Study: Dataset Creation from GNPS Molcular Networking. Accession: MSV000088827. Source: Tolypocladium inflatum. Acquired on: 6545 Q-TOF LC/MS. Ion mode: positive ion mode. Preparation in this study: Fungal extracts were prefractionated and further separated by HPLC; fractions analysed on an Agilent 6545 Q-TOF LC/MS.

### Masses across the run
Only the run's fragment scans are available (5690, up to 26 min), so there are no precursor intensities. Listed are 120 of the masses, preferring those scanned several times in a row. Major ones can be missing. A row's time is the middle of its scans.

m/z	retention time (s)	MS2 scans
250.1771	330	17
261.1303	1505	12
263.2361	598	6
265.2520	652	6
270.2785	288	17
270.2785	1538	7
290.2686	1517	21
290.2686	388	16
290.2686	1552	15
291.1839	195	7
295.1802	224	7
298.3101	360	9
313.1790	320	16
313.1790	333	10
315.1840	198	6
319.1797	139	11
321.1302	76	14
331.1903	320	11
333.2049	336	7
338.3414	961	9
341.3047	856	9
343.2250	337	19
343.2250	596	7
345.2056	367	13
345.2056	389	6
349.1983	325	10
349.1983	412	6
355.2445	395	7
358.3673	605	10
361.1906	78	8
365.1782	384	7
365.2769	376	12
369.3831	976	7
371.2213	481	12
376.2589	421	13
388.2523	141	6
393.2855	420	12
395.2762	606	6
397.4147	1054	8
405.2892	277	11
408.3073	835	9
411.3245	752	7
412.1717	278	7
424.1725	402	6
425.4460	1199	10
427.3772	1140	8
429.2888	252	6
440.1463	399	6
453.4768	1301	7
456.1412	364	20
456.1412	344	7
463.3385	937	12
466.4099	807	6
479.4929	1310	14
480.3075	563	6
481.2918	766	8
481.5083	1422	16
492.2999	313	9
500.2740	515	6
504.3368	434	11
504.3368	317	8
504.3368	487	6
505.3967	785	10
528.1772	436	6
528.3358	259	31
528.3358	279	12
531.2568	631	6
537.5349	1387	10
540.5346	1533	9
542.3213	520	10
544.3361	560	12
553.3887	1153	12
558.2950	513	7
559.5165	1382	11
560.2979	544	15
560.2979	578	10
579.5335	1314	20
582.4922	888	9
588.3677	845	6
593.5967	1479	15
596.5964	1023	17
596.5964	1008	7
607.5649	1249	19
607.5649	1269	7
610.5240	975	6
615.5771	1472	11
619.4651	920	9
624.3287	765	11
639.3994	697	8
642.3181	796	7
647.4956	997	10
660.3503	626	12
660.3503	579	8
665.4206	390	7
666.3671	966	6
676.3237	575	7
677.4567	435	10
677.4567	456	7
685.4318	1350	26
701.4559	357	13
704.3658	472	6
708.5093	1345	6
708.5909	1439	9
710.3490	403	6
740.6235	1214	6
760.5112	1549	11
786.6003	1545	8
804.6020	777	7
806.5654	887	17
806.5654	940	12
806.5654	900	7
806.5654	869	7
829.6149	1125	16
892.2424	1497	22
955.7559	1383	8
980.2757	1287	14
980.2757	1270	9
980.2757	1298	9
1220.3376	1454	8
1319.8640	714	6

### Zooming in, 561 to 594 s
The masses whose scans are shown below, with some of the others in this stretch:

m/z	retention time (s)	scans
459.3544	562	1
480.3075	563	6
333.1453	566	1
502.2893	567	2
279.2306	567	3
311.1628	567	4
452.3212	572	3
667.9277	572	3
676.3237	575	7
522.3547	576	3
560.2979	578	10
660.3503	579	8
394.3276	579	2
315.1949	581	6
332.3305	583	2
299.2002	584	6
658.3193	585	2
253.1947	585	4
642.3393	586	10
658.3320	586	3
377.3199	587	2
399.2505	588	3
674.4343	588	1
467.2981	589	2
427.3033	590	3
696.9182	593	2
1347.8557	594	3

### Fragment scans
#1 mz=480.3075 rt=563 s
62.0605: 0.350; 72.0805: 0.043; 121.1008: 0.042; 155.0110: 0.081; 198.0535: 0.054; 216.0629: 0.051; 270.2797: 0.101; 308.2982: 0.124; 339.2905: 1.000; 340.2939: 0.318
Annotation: LPE 18:1, C23H46NO7P, [M+H]+; lysophosphatidylethanolamine by its class-specific fragments.
Assigned peaks: 62.0605 C2H8NO+ | 72.0805 C4H10N+ | 121.1008 C9H13+ | 155.0110 C3H8O5P+ | 198.0535 C5H13NO5P+ | 216.0629 C5H15NO6P+ | 270.2797 C17H36NO+ | 339.2905 C21H39O3+

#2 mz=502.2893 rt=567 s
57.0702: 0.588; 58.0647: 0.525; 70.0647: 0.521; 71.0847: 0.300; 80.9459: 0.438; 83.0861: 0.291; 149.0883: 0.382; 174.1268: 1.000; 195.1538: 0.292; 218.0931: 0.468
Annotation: Appears at about the same time as scan 1, and the two masses fit one molecule, C23H46NO7P, as [M+H]+ there and [M+Na]+ here. The ion is then C23H46NNaO7P+.
Assigned peaks: 57.0702 C4H9+ | 58.0647 C3H8N+ | 70.0647 C4H8N+ | 71.0847 C5H11+ | 83.0861 C6H11+ | 218.0931 C7H18NNaO3P+

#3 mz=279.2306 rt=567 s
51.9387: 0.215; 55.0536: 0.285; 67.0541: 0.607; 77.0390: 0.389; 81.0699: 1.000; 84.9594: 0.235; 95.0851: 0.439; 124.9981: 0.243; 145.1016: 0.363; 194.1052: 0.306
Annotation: A weak lead: FA 18:3, C18H30O2, [M+H]+. (p = 0.61).
Assigned peaks: 55.0536 C4H7+ | 67.0541 C5H7+ | 77.0390 C6H5+ | 81.0699 C6H9+ | 95.0851 C7H11+ | 145.1016 C11H13+

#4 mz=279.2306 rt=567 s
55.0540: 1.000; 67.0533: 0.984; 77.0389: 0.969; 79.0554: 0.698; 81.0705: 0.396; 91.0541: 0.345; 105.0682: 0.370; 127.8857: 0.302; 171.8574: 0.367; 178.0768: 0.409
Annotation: Ion formula C18H31O2+; adduct and structure open.

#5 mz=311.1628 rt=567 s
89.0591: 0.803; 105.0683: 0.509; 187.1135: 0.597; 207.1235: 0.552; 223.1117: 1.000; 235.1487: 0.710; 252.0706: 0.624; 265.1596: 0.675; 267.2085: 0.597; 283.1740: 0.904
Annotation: Best ion formula, uncertain: C20H23O3+.

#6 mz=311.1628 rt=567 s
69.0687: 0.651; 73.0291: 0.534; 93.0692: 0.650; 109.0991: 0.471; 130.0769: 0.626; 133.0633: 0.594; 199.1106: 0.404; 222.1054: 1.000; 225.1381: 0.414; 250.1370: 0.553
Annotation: Ion formula C20H23O3+; adduct and structure open. A better scan would help confirm this.

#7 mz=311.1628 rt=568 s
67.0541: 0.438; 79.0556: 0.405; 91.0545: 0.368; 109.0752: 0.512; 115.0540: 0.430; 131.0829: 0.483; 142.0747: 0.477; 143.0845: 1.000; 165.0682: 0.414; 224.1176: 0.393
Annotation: Best ion formula, uncertain: C20H23O3+.

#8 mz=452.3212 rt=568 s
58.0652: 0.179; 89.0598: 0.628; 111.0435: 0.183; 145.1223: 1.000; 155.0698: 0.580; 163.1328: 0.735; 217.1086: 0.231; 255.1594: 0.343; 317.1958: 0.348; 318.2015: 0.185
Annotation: Tentatively Bis[2-(2-butoxyethoxy)ethyl] hexandioate, CCCCOCCOCCOC(=O)CCCCC(=O)OCCOCCOCCCC (C22H42O8, [M+NH4]+). A better scan would help confirm this. (p = 0.52).
Chance of each structure for C22H42O8 [M+NH4]+: Bis[2-(2-butoxyethoxy)ethyl] hexandioate, CCCCOCCOCCOC(=O)CCCCC(=O)OCCOCCOCCCC (52%) | bis[2-[2-(2-methylpropoxy)ethoxy]ethyl] hexanedioate, CC(C)COCCOCCOC(=O)CCCCC(=O)OCCOCCOCC(C)C (4%) | other (44%)
Assigned peaks: 89.0598 C4H9O2+ | 111.0435 C6H7O2+ | 145.1223 C8H17O2+ | 155.0698 C8H11O3+ | 163.1328 C8H19O3+

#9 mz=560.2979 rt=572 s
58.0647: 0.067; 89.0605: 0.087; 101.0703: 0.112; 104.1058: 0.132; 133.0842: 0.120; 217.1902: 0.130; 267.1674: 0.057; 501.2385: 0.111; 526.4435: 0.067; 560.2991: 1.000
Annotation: By mass alone: 89.0605 C4H9O2+, 58.0647 C3H8N+.

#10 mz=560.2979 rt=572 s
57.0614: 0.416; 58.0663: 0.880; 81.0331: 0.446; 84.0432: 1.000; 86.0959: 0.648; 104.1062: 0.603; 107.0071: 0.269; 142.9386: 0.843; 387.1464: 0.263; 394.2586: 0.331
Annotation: By mass alone: 86.0959 C5H12N+.

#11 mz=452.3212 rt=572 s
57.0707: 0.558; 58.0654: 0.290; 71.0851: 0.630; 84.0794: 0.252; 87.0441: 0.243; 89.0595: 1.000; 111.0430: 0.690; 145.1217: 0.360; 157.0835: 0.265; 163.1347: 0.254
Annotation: Ion formula C22H46NO8+; adduct and structure open. (p = 0.95).
Assigned peaks: 57.0707 C4H9+ | 71.0851 C5H11+ | 87.0441 C4H7O2+ | 89.0595 C4H9O2+ | 145.1217 C8H17O2+

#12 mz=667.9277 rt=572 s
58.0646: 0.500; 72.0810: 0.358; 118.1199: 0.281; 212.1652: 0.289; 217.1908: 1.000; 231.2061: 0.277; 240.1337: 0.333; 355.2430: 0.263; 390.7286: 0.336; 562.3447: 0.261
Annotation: By mass alone: 72.0810 C4H10N+, 58.0646 C3H8N+.

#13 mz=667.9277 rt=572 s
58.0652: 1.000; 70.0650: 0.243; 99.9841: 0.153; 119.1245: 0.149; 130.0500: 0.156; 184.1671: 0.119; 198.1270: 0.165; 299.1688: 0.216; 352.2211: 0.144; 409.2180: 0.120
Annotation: By mass alone: 130.0500 C5H8NO3+, 70.0650 C4H8N+, 58.0652 C3H8N+.

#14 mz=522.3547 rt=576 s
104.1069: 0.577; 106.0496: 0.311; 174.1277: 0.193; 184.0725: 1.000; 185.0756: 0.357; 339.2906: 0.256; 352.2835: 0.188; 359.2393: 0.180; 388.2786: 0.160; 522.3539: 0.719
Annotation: [M+H]+ of LPC 18:1, C26H52NO7P (rule-based lipid annotation).
Assigned peaks: 104.1069 C5H14NO+ | 106.0496 C3H8NO3+ | 174.1277 C12H16N+ | 339.2906 C21H39O3+ | 522.3539 C26H53NO7P+ precursor

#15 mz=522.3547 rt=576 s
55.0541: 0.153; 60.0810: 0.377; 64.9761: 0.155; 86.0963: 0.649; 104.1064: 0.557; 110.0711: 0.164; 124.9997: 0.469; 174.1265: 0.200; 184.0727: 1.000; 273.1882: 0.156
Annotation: Fragments are those of a lysophosphatidylcholine. Mass fits LPC 18:1, C26H52NO7P, as [M+H]+.
Assigned peaks: 55.0541 C4H7+ | 60.0810 C3H10N+ | 86.0963 C5H12N+ | 104.1064 C5H14NO+ | 124.9997 C2H6O4P+

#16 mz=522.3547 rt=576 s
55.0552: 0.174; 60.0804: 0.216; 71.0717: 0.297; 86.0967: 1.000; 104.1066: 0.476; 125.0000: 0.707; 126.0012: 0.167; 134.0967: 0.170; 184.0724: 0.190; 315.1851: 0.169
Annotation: Ion formula C26H53NO7P+; adduct and structure open. (p = 0.99). Likely class: Glycerophospholipids.
Assigned peaks: 55.0552 C4H7+ | 60.0804 C3H10N+ | 86.0967 C5H12N+ | 104.1066 C5H14NO+ | 125.0000 C2H6O4P+ | 134.0967 C9H12N+

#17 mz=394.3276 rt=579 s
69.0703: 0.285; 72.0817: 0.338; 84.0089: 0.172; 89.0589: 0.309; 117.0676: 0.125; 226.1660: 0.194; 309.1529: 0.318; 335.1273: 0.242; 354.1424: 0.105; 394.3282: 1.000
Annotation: By mass alone: 69.0703 C5H9+.

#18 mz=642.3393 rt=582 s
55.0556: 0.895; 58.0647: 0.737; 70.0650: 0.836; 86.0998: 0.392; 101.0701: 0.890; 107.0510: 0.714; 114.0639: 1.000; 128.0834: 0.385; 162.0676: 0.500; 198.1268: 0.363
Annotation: Best ion formula, uncertain: C37H49NNaO7+. This ion alone may not settle the call.

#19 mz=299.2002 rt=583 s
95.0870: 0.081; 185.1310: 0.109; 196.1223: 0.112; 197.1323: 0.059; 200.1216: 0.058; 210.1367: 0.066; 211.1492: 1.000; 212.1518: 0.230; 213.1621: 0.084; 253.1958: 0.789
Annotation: Ion formula C20H27O2+; adduct and structure open. A better scan would help confirm this. (p = 0.96).
Assigned peaks: 197.1323 C15H17+ | 211.1492 C16H19+ (loss of C4H8O2) | 253.1958 C19H25+ (loss of CH2O2)

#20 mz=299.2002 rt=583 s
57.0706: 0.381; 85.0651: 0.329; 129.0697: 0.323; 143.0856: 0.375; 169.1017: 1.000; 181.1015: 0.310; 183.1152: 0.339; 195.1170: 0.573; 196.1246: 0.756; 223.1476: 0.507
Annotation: Ion formula C20H27O2+; adduct and structure open. (p = 0.97).
Assigned peaks: 57.0706 C4H9+ | 85.0651 C5H9O+ | 129.0697 C10H9+ | 143.0856 C11H11+ | 169.1017 C13H13+ | 181.1015 C14H13+ | 195.1170 C15H15+ | 196.1246 C15H16+• | 223.1476 C17H19+ (loss of C3H8O2)

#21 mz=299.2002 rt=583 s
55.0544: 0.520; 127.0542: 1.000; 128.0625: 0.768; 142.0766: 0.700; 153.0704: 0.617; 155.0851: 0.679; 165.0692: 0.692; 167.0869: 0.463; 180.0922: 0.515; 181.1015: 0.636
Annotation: Likely formula C20H26O2 ([M+H]+, ion C20H27O2+).

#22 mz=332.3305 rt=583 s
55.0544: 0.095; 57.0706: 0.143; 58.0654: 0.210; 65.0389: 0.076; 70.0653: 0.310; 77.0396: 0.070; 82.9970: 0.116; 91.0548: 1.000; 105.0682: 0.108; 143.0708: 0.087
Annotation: Ion formula C23H42N+; adduct and structure open. (p = 0.96). Likely class: Benzene and substituted derivatives.
Assigned peaks: 55.0544 C4H7+ | 57.0706 C4H9+ | 58.0654 C3H8N+ | 65.0389 C5H5+ | 70.0653 C4H8N+ | 77.0396 C6H5+ | 91.0548 C7H7+

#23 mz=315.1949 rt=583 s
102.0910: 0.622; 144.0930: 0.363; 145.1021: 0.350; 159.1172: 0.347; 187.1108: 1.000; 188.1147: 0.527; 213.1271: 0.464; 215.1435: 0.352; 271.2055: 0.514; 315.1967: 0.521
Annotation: Likely formula C20H26O3 ([M+H]+, ion C20H27O3+).

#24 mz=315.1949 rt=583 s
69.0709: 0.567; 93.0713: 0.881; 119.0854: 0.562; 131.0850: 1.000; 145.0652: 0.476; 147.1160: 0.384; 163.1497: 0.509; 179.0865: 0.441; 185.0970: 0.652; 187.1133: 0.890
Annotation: Likely formula C20H26O3 ([M+H]+, ion C20H27O3+).

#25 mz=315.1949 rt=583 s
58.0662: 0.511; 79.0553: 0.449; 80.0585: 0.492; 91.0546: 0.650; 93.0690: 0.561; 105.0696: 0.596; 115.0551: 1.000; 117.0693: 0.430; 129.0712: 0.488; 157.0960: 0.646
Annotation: Ion formula C20H27O3+; adduct and structure open.

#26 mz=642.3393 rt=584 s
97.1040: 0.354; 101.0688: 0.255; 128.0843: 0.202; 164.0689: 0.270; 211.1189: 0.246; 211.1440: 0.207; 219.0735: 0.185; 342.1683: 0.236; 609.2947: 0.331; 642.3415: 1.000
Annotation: Best ion formula, uncertain: C37H49NNaO7+. This ion alone may not settle the call. (p = 0.61).
Assigned peaks: 164.0689 C7H11NNaO2+ | 211.1189 C8H19O6+ | 342.1683 C18H25NNaO4+ | 642.3415 C37H49NNaO7+ precursor

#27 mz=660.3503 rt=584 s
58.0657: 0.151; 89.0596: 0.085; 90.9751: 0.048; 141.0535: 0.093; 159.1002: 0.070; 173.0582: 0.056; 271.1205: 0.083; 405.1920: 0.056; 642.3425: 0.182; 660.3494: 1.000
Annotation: Mass differences fit H2O to 642.3425. By mass alone: 89.0596 C4H9O2+, 58.0657 C3H8N+.

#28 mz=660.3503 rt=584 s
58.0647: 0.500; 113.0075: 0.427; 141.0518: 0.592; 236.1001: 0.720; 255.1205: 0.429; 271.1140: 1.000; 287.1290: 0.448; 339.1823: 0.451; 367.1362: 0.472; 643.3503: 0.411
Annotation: By mass alone: 58.0647 C3H8N+.

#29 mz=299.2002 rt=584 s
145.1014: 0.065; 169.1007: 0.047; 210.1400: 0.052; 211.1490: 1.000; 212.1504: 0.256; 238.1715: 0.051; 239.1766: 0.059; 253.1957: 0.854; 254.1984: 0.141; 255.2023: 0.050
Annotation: Ion formula C20H27O2+; adduct and structure open. (p = 1.00).
Assigned peaks: 145.1014 C11H13+ | 169.1007 C13H13+ | 211.1490 C16H19+ (loss of C4H8O2) | 253.1957 C19H25+ (loss of CH2O2)

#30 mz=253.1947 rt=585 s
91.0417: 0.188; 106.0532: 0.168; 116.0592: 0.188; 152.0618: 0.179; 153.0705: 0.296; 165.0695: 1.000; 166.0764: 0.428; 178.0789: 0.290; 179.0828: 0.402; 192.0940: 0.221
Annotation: Best ion formula, uncertain: C19H25+. A better scan would help confirm this. Much of the strong signal is not assigned to this ion.

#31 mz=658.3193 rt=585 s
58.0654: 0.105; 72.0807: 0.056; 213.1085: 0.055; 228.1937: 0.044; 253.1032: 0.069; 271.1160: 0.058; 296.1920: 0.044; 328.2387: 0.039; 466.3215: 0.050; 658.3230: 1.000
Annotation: By mass alone: 72.0807 C4H10N+, 58.0654 C3H8N+.

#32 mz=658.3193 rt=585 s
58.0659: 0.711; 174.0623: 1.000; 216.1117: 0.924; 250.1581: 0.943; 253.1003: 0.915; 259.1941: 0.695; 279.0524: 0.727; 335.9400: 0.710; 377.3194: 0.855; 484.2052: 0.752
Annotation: By mass alone: 58.0659 C3H8N+.

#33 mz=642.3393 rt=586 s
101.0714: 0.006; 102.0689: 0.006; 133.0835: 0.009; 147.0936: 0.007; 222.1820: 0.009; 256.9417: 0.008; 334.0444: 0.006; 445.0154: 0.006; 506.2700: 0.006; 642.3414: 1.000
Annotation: Best ion formula, uncertain: C37H49NNaO7+. This ion alone may not settle the call.

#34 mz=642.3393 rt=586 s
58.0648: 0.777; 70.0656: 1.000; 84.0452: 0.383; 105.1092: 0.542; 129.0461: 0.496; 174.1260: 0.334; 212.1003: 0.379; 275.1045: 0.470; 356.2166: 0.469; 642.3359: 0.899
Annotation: By mass alone: 84.0452 C4H6NO+, 70.0656 C4H8N+, 58.0648 C3H8N+.

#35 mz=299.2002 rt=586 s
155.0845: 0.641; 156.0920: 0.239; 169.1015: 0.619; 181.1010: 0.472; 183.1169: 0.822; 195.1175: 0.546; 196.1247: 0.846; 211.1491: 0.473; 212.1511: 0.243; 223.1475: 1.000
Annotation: Ion formula C20H27O2+; adduct and structure open. (p = 1.00).
Assigned peaks: 169.1015 C13H13+ | 181.1010 C14H13+ | 183.1169 C14H15+ | 195.1175 C15H15+ | 196.1247 C15H16+• | 211.1491 C16H19+ (loss of C4H8O2)

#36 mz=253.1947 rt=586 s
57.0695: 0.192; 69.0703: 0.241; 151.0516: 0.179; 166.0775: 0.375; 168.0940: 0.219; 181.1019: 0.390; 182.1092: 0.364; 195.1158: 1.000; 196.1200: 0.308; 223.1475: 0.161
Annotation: Best ion formula, uncertain: C19H25+. A better scan would help confirm this.

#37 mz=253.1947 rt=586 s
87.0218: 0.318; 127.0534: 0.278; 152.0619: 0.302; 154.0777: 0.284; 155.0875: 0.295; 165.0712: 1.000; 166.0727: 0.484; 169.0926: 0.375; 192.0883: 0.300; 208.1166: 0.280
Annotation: Best ion formula, uncertain: C19H25+. A better scan would help confirm this. Much of the strong signal is not assigned to this ion.

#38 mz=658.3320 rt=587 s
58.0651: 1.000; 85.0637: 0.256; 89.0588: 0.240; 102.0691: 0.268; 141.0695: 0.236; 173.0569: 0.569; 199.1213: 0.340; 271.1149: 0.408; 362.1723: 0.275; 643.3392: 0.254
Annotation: By mass alone: 141.0695 C11H9+, 58.0651 C3H8N+.

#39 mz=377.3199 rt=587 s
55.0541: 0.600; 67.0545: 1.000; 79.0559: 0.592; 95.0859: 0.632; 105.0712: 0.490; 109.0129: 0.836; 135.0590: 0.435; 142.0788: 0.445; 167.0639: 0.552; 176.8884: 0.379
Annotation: Ion formula C28H41+; adduct and structure open. A better scan would help confirm this.

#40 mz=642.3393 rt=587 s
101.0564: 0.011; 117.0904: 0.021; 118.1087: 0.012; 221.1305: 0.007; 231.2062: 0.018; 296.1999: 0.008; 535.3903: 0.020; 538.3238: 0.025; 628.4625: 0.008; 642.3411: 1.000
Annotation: Best ion formula, uncertain: C37H49NNaO7+. This ion alone may not settle the call.

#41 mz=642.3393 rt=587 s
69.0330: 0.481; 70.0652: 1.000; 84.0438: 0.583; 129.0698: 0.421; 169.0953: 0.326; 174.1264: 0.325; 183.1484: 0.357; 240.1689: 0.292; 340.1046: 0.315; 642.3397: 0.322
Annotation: Best ion formula, uncertain: C37H49NNaO7+. This ion alone may not settle the call. (p = 0.56).
Assigned peaks: 69.0330 C4H5O+ | 70.0652 C4H8N+ | 84.0438 C4H6NO+ | 129.0698 C10H9+ | 174.1264 C10H17NNa+ | 642.3397 C37H49NNaO7+ precursor

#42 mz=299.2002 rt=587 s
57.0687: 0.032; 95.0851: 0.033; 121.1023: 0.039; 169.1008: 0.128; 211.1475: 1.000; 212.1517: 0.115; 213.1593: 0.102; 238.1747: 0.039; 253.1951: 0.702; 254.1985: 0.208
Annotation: Ion formula C20H27O2+; adduct and structure open. A better scan would help confirm this.

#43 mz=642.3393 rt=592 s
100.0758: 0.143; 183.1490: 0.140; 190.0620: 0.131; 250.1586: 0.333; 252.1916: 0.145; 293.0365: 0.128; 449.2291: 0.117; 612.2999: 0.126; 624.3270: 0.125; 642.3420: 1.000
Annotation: Level 4: C32H45FN7O6+.
Assigned peaks: 100.0758 C5H10NO+ | 183.1490 C10H19N2O+ | 250.1586 C18H20N+ | 252.1916 C10H26N3O4+ | 449.2291 C24H29N6O3+ | 642.3420 C32H45FN7O6+ precursor

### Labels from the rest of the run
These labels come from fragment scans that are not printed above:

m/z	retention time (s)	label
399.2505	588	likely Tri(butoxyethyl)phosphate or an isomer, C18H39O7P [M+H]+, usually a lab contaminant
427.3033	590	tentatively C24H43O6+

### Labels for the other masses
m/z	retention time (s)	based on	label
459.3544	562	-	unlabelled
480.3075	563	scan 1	LPE 18:1, C23H46NO7P [M+H]+
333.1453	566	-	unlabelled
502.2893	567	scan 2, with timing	probably [M+Na]+ of the molecule that gives 480.3075 (LPE 18:1)
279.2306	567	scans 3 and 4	tentatively FA 18:3, C18H30O2 [M+H]+
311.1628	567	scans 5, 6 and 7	tentatively C20H23O3+
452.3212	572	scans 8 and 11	tentatively Bis[2-(2-butoxyethoxy)ethyl] hexandioate, C22H42O8 [M+NH4]+, usually a lab contaminant
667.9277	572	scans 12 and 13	unlabelled
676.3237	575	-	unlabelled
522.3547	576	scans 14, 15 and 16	LPC 18:1, C26H52NO7P [M+H]+
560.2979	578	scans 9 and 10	unlabelled
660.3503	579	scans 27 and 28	unlabelled
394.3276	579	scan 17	unlabelled
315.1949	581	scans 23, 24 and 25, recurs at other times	probably C20H26O3 [M+H]+ (perhaps background, or a peak's tail)
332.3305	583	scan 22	C23H42N+
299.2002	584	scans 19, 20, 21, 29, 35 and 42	probably C20H26O2 [M+H]+
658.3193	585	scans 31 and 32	unlabelled
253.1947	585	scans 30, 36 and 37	tentatively C19H25+ (the spectrum may be mixed)
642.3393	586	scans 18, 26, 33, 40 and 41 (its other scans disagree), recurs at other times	tentatively C37H49NNaO7+ (perhaps background, or a peak's tail)
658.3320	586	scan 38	unlabelled
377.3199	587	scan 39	probably C28H41+
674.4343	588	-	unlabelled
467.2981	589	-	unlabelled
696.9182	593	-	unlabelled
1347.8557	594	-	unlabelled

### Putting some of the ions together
- At 563 s, 2 masses probably come from one molecule, LPE 18:1 (C23H46NO7P): 480.3075 [M+H]+ and 502.2893 [M+Na]+.